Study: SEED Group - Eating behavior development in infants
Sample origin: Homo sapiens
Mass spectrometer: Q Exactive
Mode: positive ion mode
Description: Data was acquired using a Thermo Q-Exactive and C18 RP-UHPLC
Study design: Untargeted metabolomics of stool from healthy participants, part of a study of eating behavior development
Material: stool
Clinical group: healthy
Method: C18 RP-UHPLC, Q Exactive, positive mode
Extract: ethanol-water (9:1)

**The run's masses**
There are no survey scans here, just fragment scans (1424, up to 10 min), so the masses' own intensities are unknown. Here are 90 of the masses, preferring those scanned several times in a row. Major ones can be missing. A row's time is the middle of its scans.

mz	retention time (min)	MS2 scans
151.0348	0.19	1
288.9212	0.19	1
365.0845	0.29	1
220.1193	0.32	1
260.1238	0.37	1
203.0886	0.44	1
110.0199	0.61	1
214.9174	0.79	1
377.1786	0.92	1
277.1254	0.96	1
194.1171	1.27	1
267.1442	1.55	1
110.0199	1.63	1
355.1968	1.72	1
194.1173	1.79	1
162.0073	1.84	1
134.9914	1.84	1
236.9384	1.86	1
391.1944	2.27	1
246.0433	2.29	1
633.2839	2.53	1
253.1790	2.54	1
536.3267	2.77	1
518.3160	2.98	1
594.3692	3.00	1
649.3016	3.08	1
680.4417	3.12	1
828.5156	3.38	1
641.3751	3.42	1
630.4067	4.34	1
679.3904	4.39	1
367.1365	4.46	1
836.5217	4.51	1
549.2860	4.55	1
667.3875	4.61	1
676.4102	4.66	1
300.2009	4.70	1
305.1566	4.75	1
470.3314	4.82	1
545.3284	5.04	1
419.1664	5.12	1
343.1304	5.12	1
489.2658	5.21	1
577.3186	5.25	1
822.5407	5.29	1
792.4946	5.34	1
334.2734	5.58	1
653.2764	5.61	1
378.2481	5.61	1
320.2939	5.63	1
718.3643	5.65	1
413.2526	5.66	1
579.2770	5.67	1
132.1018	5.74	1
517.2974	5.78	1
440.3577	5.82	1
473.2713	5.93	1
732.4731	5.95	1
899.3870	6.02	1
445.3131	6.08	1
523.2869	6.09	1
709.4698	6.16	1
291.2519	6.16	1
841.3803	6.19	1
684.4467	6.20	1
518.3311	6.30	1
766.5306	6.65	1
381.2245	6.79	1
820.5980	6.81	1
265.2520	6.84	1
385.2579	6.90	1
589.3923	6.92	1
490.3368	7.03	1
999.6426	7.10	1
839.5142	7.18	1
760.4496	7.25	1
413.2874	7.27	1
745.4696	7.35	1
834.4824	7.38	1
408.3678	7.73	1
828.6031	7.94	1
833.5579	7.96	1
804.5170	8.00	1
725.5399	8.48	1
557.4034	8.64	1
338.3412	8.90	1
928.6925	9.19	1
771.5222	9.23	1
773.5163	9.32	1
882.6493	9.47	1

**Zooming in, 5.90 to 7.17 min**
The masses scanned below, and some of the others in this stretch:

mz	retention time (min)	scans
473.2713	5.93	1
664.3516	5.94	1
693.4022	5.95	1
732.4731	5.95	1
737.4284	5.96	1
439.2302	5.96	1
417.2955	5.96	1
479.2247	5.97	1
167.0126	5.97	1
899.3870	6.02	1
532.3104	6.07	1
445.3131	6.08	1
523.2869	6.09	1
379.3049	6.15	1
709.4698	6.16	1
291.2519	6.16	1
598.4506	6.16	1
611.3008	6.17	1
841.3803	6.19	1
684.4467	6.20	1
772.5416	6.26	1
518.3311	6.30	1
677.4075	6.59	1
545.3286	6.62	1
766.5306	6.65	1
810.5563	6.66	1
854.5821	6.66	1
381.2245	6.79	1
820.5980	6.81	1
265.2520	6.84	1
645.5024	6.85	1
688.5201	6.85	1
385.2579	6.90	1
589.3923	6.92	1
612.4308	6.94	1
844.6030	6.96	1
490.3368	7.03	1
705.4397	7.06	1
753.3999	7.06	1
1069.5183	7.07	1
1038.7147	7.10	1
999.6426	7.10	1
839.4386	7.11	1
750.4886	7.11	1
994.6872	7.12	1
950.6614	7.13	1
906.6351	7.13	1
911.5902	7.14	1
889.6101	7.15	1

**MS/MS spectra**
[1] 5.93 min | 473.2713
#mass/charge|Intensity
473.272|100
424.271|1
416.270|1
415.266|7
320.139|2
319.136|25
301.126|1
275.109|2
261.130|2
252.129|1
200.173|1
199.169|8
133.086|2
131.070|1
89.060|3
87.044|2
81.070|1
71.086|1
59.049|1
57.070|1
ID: [M+Na]+ of C22H42O9; best candidate, uncertain: CCCCCCCCCC(=O)OCCOCCOCCOCCOCCOCC(=O)O. Class: Carboxylic acids and derivatives.
Possible structures for C22H42O9 [M+Na]+ (probability):
- 69% CCCCCCCCCC(=O)OCCOCCOCCOCCOCCOCC(=O)O
- 31% not listed
Peak formulas, by exact mass:
- 473.272 C22H42NaO9+ (precursor)
- 415.266 C20H40NaO7+ (loss of C2H2O2)
- 319.136 C12H24NaO8+
- 275.109 C10H20NaO7+
- 261.130 C10H22NaO6+
- 199.169 C12H23O2+
- 89.060 C4H9O2+
- 87.044 C4H7O2+

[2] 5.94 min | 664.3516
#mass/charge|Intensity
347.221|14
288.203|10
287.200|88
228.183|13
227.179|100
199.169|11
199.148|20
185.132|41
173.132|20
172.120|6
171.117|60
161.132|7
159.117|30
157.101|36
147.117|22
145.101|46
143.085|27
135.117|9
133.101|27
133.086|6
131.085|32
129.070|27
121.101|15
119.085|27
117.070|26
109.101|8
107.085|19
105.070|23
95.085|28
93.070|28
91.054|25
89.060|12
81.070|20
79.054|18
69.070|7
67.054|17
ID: Low-mass fragments fit 173.132 C13H17+, 171.117 C13H15+, 161.132 C12H17+, 159.117 C12H15+, 157.101 C12H13+, 147.117 C11H15+, 145.101 C11H13+, 143.085 C11H11+, 135.117 C10H15+, 131.085 C10H11+, 129.070 C10H9+, 121.101 C9H13+, 119.085 C9H11+, 117.070 C9H9+, 109.101 C8H13+, 107.085 C8H11+, 105.070 C8H9+, 95.085 C7H11+, 93.070 C7H9+, 91.054 C7H7+, 89.060 C4H9O2+, 81.070 C6H9+, 79.054 C6H7+, 69.070 C5H9+, 67.054 C5H7+. Candidate ion formulas, none certain: C31H54NO14+ 0.34. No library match.

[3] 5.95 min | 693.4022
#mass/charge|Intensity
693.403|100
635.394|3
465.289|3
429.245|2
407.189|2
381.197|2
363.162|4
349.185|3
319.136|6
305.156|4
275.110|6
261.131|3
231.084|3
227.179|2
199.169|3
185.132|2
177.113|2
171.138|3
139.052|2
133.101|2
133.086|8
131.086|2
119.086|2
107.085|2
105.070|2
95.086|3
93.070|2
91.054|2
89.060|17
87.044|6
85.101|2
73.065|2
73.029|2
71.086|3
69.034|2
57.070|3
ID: [M+Na]+ of C32H62O14; best candidate, uncertain: CCCCCCCCCC(=O)OCCOCCOCCOCCOCCOCCOCCOCCOCCOCCOCC(=O)O.
Possible structures for C32H62O14 [M+Na]+ (probability):
- 58% CCCCCCCCCC(=O)OCCOCCOCCOCCOCCOCCOCCOCCOCCOCCOCC(=O)O
- 42% not listed
Peak formulas, by exact mass:
- 693.403 C32H62NaO14+ (precursor)
- 429.245 C20H38NaO8+
- 363.162 C14H28NaO9+
- 349.185 C16H29O8+
- 319.136 C12H24NaO8+
- 305.156 C12H26NaO7+
- 275.110 C10H20NaO7+
- 261.131 C10H22NaO6+
- 231.084 C8H16NaO6+
- 227.179 C17H23+
- 199.169 C12H23O2+
- 185.132 C14H17+
- 177.113 C8H17O4+
- 171.138 C10H19O2+
- 131.086 C10H11+
- 119.086 C9H11+
- 107.085 C8H11+
- 105.070 C8H9+
- 95.086 C7H11+
- 93.070 C7H9+
- 91.054 C7H7+
- 89.060 C4H9O2+
- 87.044 C4H7O2+
- 85.101 C6H13+
- 73.065 C4H9O+
- 73.029 C3H5O2+
- 71.086 C5H11+
- 69.034 C4H5O+
- 57.070 C4H9+

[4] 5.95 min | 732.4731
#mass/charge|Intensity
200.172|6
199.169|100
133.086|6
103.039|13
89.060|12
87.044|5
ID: [M+NH4]+ of C34H66O15; best candidate, uncertain: CCCCCCCCCC(=O)OCCOCCOCCOCCOCCOCCOCCOCCOCCOCCOCCOCC(=O)O. Class: Carboxylic acids and derivatives.
Possible structures for C34H66O15 [M+NH4]+ (probability):
- 56% CCCCCCCCCC(=O)OCCOCCOCCOCCOCCOCCOCCOCCOCCOCCOCCOCC(=O)O
- 5% CCCCCCCCCC(=O)OCCOC(=O)COCCOCCOCCOCCOCCOCCOCCOCCOCCOCCO (in silico)
- 39% not listed
Peak formulas, by exact mass:
- 199.169 C12H23O2+
- 103.039 C4H7O3+
- 89.060 C4H9O2+
- 87.044 C4H7O2+

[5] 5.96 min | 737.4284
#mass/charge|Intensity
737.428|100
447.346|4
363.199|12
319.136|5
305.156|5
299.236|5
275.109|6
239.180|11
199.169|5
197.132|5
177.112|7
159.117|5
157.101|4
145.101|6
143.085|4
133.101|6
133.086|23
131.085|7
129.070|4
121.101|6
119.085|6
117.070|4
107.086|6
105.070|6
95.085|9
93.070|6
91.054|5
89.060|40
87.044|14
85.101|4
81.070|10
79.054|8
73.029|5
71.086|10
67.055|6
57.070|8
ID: Elutes with scan 4, and together they fit one molecule, C34H66O15, as [M+NH4]+ there and [M+Na]+ here. [M+Na]+ of C34H66O15; best candidate, uncertain: CCCCCCCCCC(=O)OCCOCCOCCOCCOCCOCCOCCOCCOCCOCCOCCOCC(=O)O. Class: Carboxylic acids and derivatives. Another ion of the same compound would help confirm this.
Peak formulas, by exact mass:
- 737.428 C34H66NaO15+ (precursor)
- 447.346 C26H48NaO4+
- 319.136 C12H24NaO8+
- 305.156 C12H26NaO7+
- 299.236 C21H31O+
- 275.109 C10H20NaO7+
- 239.180 C18H23+
- 199.169 C12H23O2+
- 197.132 C15H17+
- 177.112 C8H17O4+
- 159.117 C12H15+
- 157.101 C12H13+
- 145.101 C11H13+
- 143.085 C11H11+
- 131.085 C10H11+
- 129.070 C10H9+
- 121.101 C9H13+
- 119.085 C9H11+
- 117.070 C9H9+
- 107.086 C8H11+
- 105.070 C8H9+
- 95.085 C7H11+
- 93.070 C7H9+
- 91.054 C7H7+
- 89.060 C4H9O2+
- 87.044 C4H7O2+
- 85.101 C6H13+
- 81.070 C6H9+
- 79.054 C6H7+
- 73.029 C3H5O2+
- 71.086 C5H11+
- 67.055 C5H7+
- 57.070 C4H9+

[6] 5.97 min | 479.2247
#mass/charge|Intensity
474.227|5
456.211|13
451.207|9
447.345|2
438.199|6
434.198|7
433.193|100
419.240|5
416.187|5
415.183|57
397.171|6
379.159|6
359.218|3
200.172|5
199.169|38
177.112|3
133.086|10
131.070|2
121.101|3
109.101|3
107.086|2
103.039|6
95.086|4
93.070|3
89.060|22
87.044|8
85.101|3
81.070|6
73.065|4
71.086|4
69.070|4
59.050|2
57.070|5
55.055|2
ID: Low-mass fragments fit 103.039 C4H7O3+, 89.060 C4H9O2+, 87.044 C4H7O2+, 81.070 C6H9+, 57.070 C4H9+. No formula scored well. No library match.

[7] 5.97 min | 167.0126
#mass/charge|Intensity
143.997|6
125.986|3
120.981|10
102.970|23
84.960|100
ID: Likely calcium adduct ion: CaC5H7N2O2+.

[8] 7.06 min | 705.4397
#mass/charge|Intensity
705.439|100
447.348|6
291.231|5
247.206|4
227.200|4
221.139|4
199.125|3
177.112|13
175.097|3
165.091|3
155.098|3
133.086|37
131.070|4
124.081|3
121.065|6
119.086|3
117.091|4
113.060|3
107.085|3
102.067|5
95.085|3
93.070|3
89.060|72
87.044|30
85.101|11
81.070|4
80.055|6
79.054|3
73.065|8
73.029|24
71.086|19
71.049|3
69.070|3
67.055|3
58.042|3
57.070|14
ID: Tentative composition C34H66NaO13+. This scan alone may not settle the call.
Possible structures for C34H66O13 [M+Na]+ (probability):
- 7% CCCCCCCCCCCCCC(=O)OCCOCCOCCOCCOCCOCCOCCOCCOCCOCC(=O)O (in silico)
- 3% CCCCCCCCCCCC(=O)OCCOCCOCCOCCOCCOCCOCCOCCOCCOCCOC(C)=O
- 90% not listed
Peak formulas, by exact mass:
- 705.439 C34H66NaO13+ (precursor)
- 291.231 C19H31O2+
- 247.206 C17H27O+
- 227.200 C14H27O2+
- 221.139 C10H21O5+
- 177.112 C8H17O4+
- 175.097 C8H15O4+
- 131.070 C6H11O3+
- 121.065 C8H9O+
- 119.086 C9H11+
- 117.091 C6H13O2+
- 107.085 C8H11+
- 95.085 C7H11+
- 93.070 C7H9+
- 89.060 C4H9O2+
- 87.044 C4H7O2+
- 85.101 C6H13+
- 81.070 C6H9+
- 79.054 C6H7+
- 73.065 C4H9O+
- 73.029 C3H5O2+
- 71.086 C5H11+
- 71.049 C4H7O+
- 67.055 C5H7+
- 57.070 C4H9+

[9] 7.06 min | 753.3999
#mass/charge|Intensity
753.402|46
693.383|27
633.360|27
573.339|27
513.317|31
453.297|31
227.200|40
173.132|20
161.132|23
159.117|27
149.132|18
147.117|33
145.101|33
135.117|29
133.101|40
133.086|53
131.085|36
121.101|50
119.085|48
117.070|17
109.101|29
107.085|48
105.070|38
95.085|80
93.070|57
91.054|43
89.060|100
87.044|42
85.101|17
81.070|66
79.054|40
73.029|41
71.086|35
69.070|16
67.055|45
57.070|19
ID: Neutral losses: C6H12O6 to 573.339. Low-mass fragments fit 173.132 C13H17+, 161.132 C12H17+, 159.117 C12H15+, 149.132 C11H17+, 147.117 C11H15+, 145.101 C11H13+, 135.117 C10H15+, 131.085 C10H11+, 121.101 C9H13+, 119.085 C9H11+, 117.070 C9H9+, 109.101 C8H13+, 107.085 C8H11+, 105.070 C8H9+, 95.085 C7H11+, 93.070 C7H9+, 91.054 C7H7+, 89.060 C4H9O2+, 87.044 C4H7O2+, 85.101 C6H13+, 81.070 C6H9+, 79.054 C6H7+, 73.029 C3H5O2+, 71.086 C5H11+, 69.070 C5H9+, 67.055 C5H7+, 57.070 C4H9+. No formula scored well. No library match.

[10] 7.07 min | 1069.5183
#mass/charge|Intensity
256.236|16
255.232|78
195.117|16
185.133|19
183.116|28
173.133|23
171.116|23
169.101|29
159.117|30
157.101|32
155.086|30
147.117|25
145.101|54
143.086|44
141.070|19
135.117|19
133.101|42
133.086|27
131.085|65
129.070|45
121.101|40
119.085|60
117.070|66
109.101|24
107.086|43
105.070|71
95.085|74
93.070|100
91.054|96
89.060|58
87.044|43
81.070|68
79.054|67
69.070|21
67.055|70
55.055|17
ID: C51H82NaO22+; most likely C51H82O22 as [M+Na]+. No structure assigned. Another ion of the same compound would help confirm this.
Peak formulas, by exact mass:
- 255.232 C16H31O2+
- 195.117 C15H15+
- 185.133 C14H17+
- 183.116 C14H15+
- 173.133 C13H17+
- 171.116 C13H15+
- 169.101 C13H13+
- 159.117 C12H15+
- 157.101 C12H13+
- 155.086 C12H11+
- 147.117 C11H15+
- 145.101 C11H13+
- 143.086 C11H11+
- 141.070 C11H9+
- 135.117 C10H15+
- 131.085 C10H11+
- 129.070 C10H9+
- 121.101 C9H13+
- 119.085 C9H11+
- 117.070 C9H9+
- 109.101 C8H13+
- 107.086 C8H11+
- 105.070 C8H9+
- 95.085 C7H11+
- 93.070 C7H9+
- 91.054 C7H7+
- 89.060 C4H9O2+
- 87.044 C4H7O2+
- 81.070 C6H9+
- 79.054 C6H7+
- 69.070 C5H9+
- 67.055 C5H7+
- 55.055 C4H7+

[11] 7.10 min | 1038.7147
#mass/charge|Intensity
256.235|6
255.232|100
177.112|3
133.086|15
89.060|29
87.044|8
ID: Low-mass fragments fit 89.060 C4H9O2+, 87.044 C4H7O2+. No formula scored well. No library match.

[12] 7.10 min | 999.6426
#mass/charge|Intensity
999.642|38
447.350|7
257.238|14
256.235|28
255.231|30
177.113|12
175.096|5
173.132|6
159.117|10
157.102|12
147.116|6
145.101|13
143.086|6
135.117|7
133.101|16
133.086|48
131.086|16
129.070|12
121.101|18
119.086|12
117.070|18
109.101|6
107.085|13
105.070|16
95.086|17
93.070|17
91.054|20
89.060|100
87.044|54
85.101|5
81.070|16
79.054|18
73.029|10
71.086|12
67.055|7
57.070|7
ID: [M+Na]+ of C48H96O19; a weak lead is CCCCCCCCCCCCCC(=O)OCCOCCOCCOCCOCCOCCOCCOCCOCCOCCOCCOCCOCCOCCOCCOCCOCCO or something close to it. Another ion of the same compound would help confirm this.
Peak formulas, by exact mass:
- 999.642 C48H96NaO19+ (precursor)
- 255.231 C16H31O2+
- 177.113 C8H17O4+
- 175.096 C8H15O4+
- 173.132 C13H17+
- 159.117 C12H15+
- 157.102 C12H13+
- 147.116 C11H15+
- 145.101 C11H13+
- 143.086 C11H11+
- 135.117 C10H15+
- 131.086 C10H11+
- 129.070 C10H9+
- 121.101 C9H13+
- 119.086 C9H11+
- 117.070 C9H9+
- 109.101 C8H13+
- 107.085 C8H11+
- 105.070 C8H9+
- 95.086 C7H11+
- 93.070 C7H9+
- 91.054 C7H7+
- 89.060 C4H9O2+
- 87.044 C4H7O2+
- 85.101 C6H13+
- 81.070 C6H9+
- 79.054 C6H7+
- 73.029 C3H5O2+
- 71.086 C5H11+
- 67.055 C5H7+
- 57.070 C4H9+

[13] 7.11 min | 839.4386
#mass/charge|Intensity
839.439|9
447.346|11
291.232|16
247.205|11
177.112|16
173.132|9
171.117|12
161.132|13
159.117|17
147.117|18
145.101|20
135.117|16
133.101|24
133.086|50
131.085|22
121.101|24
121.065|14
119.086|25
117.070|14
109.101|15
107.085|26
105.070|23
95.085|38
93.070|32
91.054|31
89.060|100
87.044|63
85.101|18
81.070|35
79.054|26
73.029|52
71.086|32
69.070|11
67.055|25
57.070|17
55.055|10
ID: Low-mass fragments fit 173.132 C13H17+, 171.117 C13H15+, 161.132 C12H17+, 159.117 C12H15+, 147.117 C11H15+, 145.101 C11H13+, 135.117 C10H15+, 131.085 C10H11+, 121.101 C9H13+, 121.065 C8H9O+, 119.086 C9H11+, 117.070 C9H9+, 109.101 C8H13+, 107.085 C8H11+, 105.070 C8H9+, 95.085 C7H11+, 93.070 C7H9+, 91.054 C7H7+, 89.060 C4H9O2+, 87.044 C4H7O2+, 85.101 C6H13+, 81.070 C6H9+, 79.054 C6H7+, 73.029 C3H5O2+, 71.086 C5H11+, 69.070 C5H9+, 67.055 C5H7+, 57.070 C4H9+, 55.055 C4H7+. No formula scored well. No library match.

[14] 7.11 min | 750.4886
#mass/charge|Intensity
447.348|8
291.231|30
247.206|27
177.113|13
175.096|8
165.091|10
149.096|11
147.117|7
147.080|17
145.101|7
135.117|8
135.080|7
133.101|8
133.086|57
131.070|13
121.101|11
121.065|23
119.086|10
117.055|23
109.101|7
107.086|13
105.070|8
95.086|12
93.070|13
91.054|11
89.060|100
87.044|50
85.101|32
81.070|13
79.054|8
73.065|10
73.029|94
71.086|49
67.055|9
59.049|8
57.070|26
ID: Low-mass fragments fit 149.096 C10H13O+, 147.117 C11H15+, 145.101 C11H13+, 135.117 C10H15+, 135.080 C9H11O+, 131.070 C6H11O3+, 121.101 C9H13+, 121.065 C8H9O+, 119.086 C9H11+, 117.055 C5H9O3+, 109.101 C8H13+, 107.086 C8H11+, 105.070 C8H9+, 95.086 C7H11+, 93.070 C7H9+, 91.054 C7H7+, 89.060 C4H9O2+, 87.044 C4H7O2+, 85.101 C6H13+, 81.070 C6H9+, 79.054 C6H7+, 73.065 C4H9O+, 73.029 C3H5O2+, 71.086 C5H11+, 67.055 C5H7+, 59.049 C3H7O+, 57.070 C4H9+. No formula scored well. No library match.

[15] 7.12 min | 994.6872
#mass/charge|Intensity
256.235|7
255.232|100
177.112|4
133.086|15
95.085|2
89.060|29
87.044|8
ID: Comes out with scan 12, and together they fit one molecule, C48H96O19, as [M+Na]+ there and [M+NH4]+ here. [M+NH4]+ of C48H96O19; a weak lead is CCCCCCCCCCCCCC(=O)OCCOCCOCCOCCOCCOCCOCCOCCOCCOCCOCCOCCOCCOCCOCCOCCOCCO or something close to it.
Peak formulas, by exact mass:
- 255.232 C16H31O2+
- 177.112 C8H17O4+
- 89.060 C4H9O2+
- 87.044 C4H7O2+

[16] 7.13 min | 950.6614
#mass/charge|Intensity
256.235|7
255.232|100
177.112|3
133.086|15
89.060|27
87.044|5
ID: Likely CCCCCCCCCCCCCC(=O)OCCOCCOCCOCCOCCOCCOCCOCCOCCOCCOCCOCCOCCOCCOCCOCCO or a close isomer (C46H92O18, [M+NH4]+). Class: Fatty Acyls.
Peak formulas, by exact mass:
- 255.232 C16H31O2+
- 89.060 C4H9O2+
- 87.044 C4H7O2+

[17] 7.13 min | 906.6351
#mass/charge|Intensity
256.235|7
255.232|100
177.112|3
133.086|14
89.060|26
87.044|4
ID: Likely CCCCCCCCCCCCCC(=O)OCCOCCOCCOCCOCCOCCOCCOCCOCCOCCOCCOCCOCCOCCOCCO or a close isomer (C44H88O17, [M+NH4]+). Class: Fatty Acyls.
Peak formulas, by exact mass:
- 255.232 C16H31O2+
- 89.060 C4H9O2+
- 87.044 C4H7O2+

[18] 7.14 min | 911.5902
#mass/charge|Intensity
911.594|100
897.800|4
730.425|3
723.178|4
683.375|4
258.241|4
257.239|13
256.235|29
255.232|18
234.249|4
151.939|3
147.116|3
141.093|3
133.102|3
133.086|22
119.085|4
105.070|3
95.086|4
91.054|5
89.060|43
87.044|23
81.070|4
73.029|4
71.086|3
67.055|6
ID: Appears at about the same time as scan 17, and the two masses fit one molecule, C44H88O17, as [M+NH4]+ there and [M+Na]+ here. Likely CCCCCCCCCCCCCC(=O)OCCOCCOCCOCCOCCOCCOCCOCCOCCOCCOCCOCCOCCOCCOCCO or a close isomer (C44H88O17, [M+Na]+). Class: Fatty Acyls. Another ion of the same compound would help confirm this.
Peak formulas, by exact mass:
- 911.594 C44H88NaO17+ (precursor)
- 255.232 C16H31O2+
- 147.116 C11H15+
- 119.085 C9H11+
- 105.070 C8H9+
- 95.086 C7H11+
- 91.054 C7H7+
- 89.060 C4H9O2+
- 87.044 C4H7O2+
- 81.070 C6H9+
- 73.029 C3H5O2+
- 71.086 C5H11+
- 67.055 C5H7+

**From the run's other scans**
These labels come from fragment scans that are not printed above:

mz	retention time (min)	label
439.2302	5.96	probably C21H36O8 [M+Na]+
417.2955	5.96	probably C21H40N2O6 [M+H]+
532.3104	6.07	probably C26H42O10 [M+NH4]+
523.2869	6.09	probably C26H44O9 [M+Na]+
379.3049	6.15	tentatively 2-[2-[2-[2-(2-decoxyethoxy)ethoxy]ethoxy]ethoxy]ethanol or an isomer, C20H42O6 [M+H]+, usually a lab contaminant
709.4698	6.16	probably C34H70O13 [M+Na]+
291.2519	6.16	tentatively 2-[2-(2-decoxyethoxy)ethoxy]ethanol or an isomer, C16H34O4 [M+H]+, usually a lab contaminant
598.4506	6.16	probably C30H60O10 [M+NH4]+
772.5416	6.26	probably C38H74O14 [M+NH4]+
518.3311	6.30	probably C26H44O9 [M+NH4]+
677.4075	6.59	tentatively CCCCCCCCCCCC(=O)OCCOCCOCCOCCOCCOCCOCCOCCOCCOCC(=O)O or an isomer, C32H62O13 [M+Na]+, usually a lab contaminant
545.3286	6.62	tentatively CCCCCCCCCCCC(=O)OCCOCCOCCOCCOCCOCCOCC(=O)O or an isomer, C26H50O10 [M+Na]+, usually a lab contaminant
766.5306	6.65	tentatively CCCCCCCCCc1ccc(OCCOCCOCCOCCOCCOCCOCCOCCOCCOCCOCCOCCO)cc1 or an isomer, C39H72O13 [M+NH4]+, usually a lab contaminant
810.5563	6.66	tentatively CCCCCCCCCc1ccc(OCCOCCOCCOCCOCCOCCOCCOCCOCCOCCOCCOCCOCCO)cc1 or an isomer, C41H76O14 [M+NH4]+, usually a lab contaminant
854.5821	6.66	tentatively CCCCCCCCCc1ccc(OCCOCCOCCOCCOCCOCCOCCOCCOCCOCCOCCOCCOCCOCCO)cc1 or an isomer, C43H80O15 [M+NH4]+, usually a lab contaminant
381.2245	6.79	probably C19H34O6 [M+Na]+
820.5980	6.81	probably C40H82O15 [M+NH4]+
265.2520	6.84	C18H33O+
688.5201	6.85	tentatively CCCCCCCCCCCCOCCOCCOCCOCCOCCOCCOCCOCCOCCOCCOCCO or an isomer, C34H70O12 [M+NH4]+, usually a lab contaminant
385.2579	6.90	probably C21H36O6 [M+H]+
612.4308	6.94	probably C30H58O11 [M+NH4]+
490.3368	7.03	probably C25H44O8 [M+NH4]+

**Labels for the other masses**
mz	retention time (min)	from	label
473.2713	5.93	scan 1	tentatively CCCCCCCCCC(=O)OCCOCCOCCOCCOCCOCC(=O)O, C22H42O9 [M+Na]+, usually a lab contaminant
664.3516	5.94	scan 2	unassigned
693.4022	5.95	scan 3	tentatively CCCCCCCCCC(=O)OCCOCCOCCOCCOCCOCCOCCOCCOCCOCCOCC(=O)O, C32H62O14 [M+Na]+, usually a lab contaminant
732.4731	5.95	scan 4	tentatively CCCCCCCCCC(=O)OCCOCCOCCOCCOCCOCCOCCOCCOCCOCCOCCOCC(=O)O, C34H66O15 [M+NH4]+, usually a lab contaminant
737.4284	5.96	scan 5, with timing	probably [M+Na]+ of the molecule that gives 732.4731 (C34H66O15), usually a lab contaminant
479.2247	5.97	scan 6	unassigned
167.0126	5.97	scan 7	probably a calcium adduct ion
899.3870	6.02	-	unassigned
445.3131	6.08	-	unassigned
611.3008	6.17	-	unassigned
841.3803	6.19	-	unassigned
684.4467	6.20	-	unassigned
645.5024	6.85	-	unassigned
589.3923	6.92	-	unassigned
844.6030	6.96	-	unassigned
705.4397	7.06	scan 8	tentatively C34H66NaO13+
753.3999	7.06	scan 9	unassigned
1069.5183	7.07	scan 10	probably C51H82O22 [M+Na]+
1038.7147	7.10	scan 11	unassigned
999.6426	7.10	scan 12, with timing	probably [M+Na]+ of the molecule that gives 994.6872 (C48H96O19), usually a lab contaminant
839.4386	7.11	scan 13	unassigned
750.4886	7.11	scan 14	unassigned
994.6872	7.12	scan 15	tentatively CCCCCCCCCCCCCC(=O)OCCOCCOCCOCCOCCOCCOCCOCCOCCOCCOCCOCCOCCOCCOCCOCCOCCO or an isomer, C48H96O19 [M+NH4]+, usually a lab contaminant
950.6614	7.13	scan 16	likely CCCCCCCCCCCCCC(=O)OCCOCCOCCOCCOCCOCCOCCOCCOCCOCCOCCOCCOCCOCCOCCOCCO or an isomer, C46H92O18 [M+NH4]+, usually a lab contaminant
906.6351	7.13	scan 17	likely CCCCCCCCCCCCCC(=O)OCCOCCOCCOCCOCCOCCOCCOCCOCCOCCOCCOCCOCCOCCOCCO or an isomer, C44H88O17 [M+NH4]+, usually a lab contaminant
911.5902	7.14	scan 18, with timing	probably [M+Na]+ of the molecule that gives 906.6351 (C44H88O17), usually a lab contaminant
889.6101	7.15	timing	probably [M+H]+ of the molecule that gives 906.6351 (C44H88O17), usually a lab contaminant

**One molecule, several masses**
- At 5.95 min, 2 masses probably come from one molecule, tentatively CCCCCCCCCC(=O)OCCOCCOCCOCCOCCOCCOCCOCCOCCOCCOCCOCC(=O)O (C34H66O15), usually a lab contaminant: 732.4731 [M+NH4]+ and 737.4284 [M+Na]+.
- At 7.12 min, 2 masses probably come from one molecule, tentatively CCCCCCCCCCCCCC(=O)OCCOCCOCCOCCOCCOCCOCCOCCOCCOCCOCCOCCOCCOCCOCCOCCOCCO or an isomer (C48H96O19), usually a lab contaminant: 994.6872 [M+NH4]+ and 999.6426 [M+Na]+.
- At 7.13 min, 3 masses probably come from one molecule, likely CCCCCCCCCCCCCC(=O)OCCOCCOCCOCCOCCOCCOCCOCCOCCOCCOCCOCCOCCOCCOCCO or an isomer (C44H88O17), usually a lab contaminant: 906.6351 [M+NH4]+, 889.6101 [M+H]+ and 911.5902 [M+Na]+.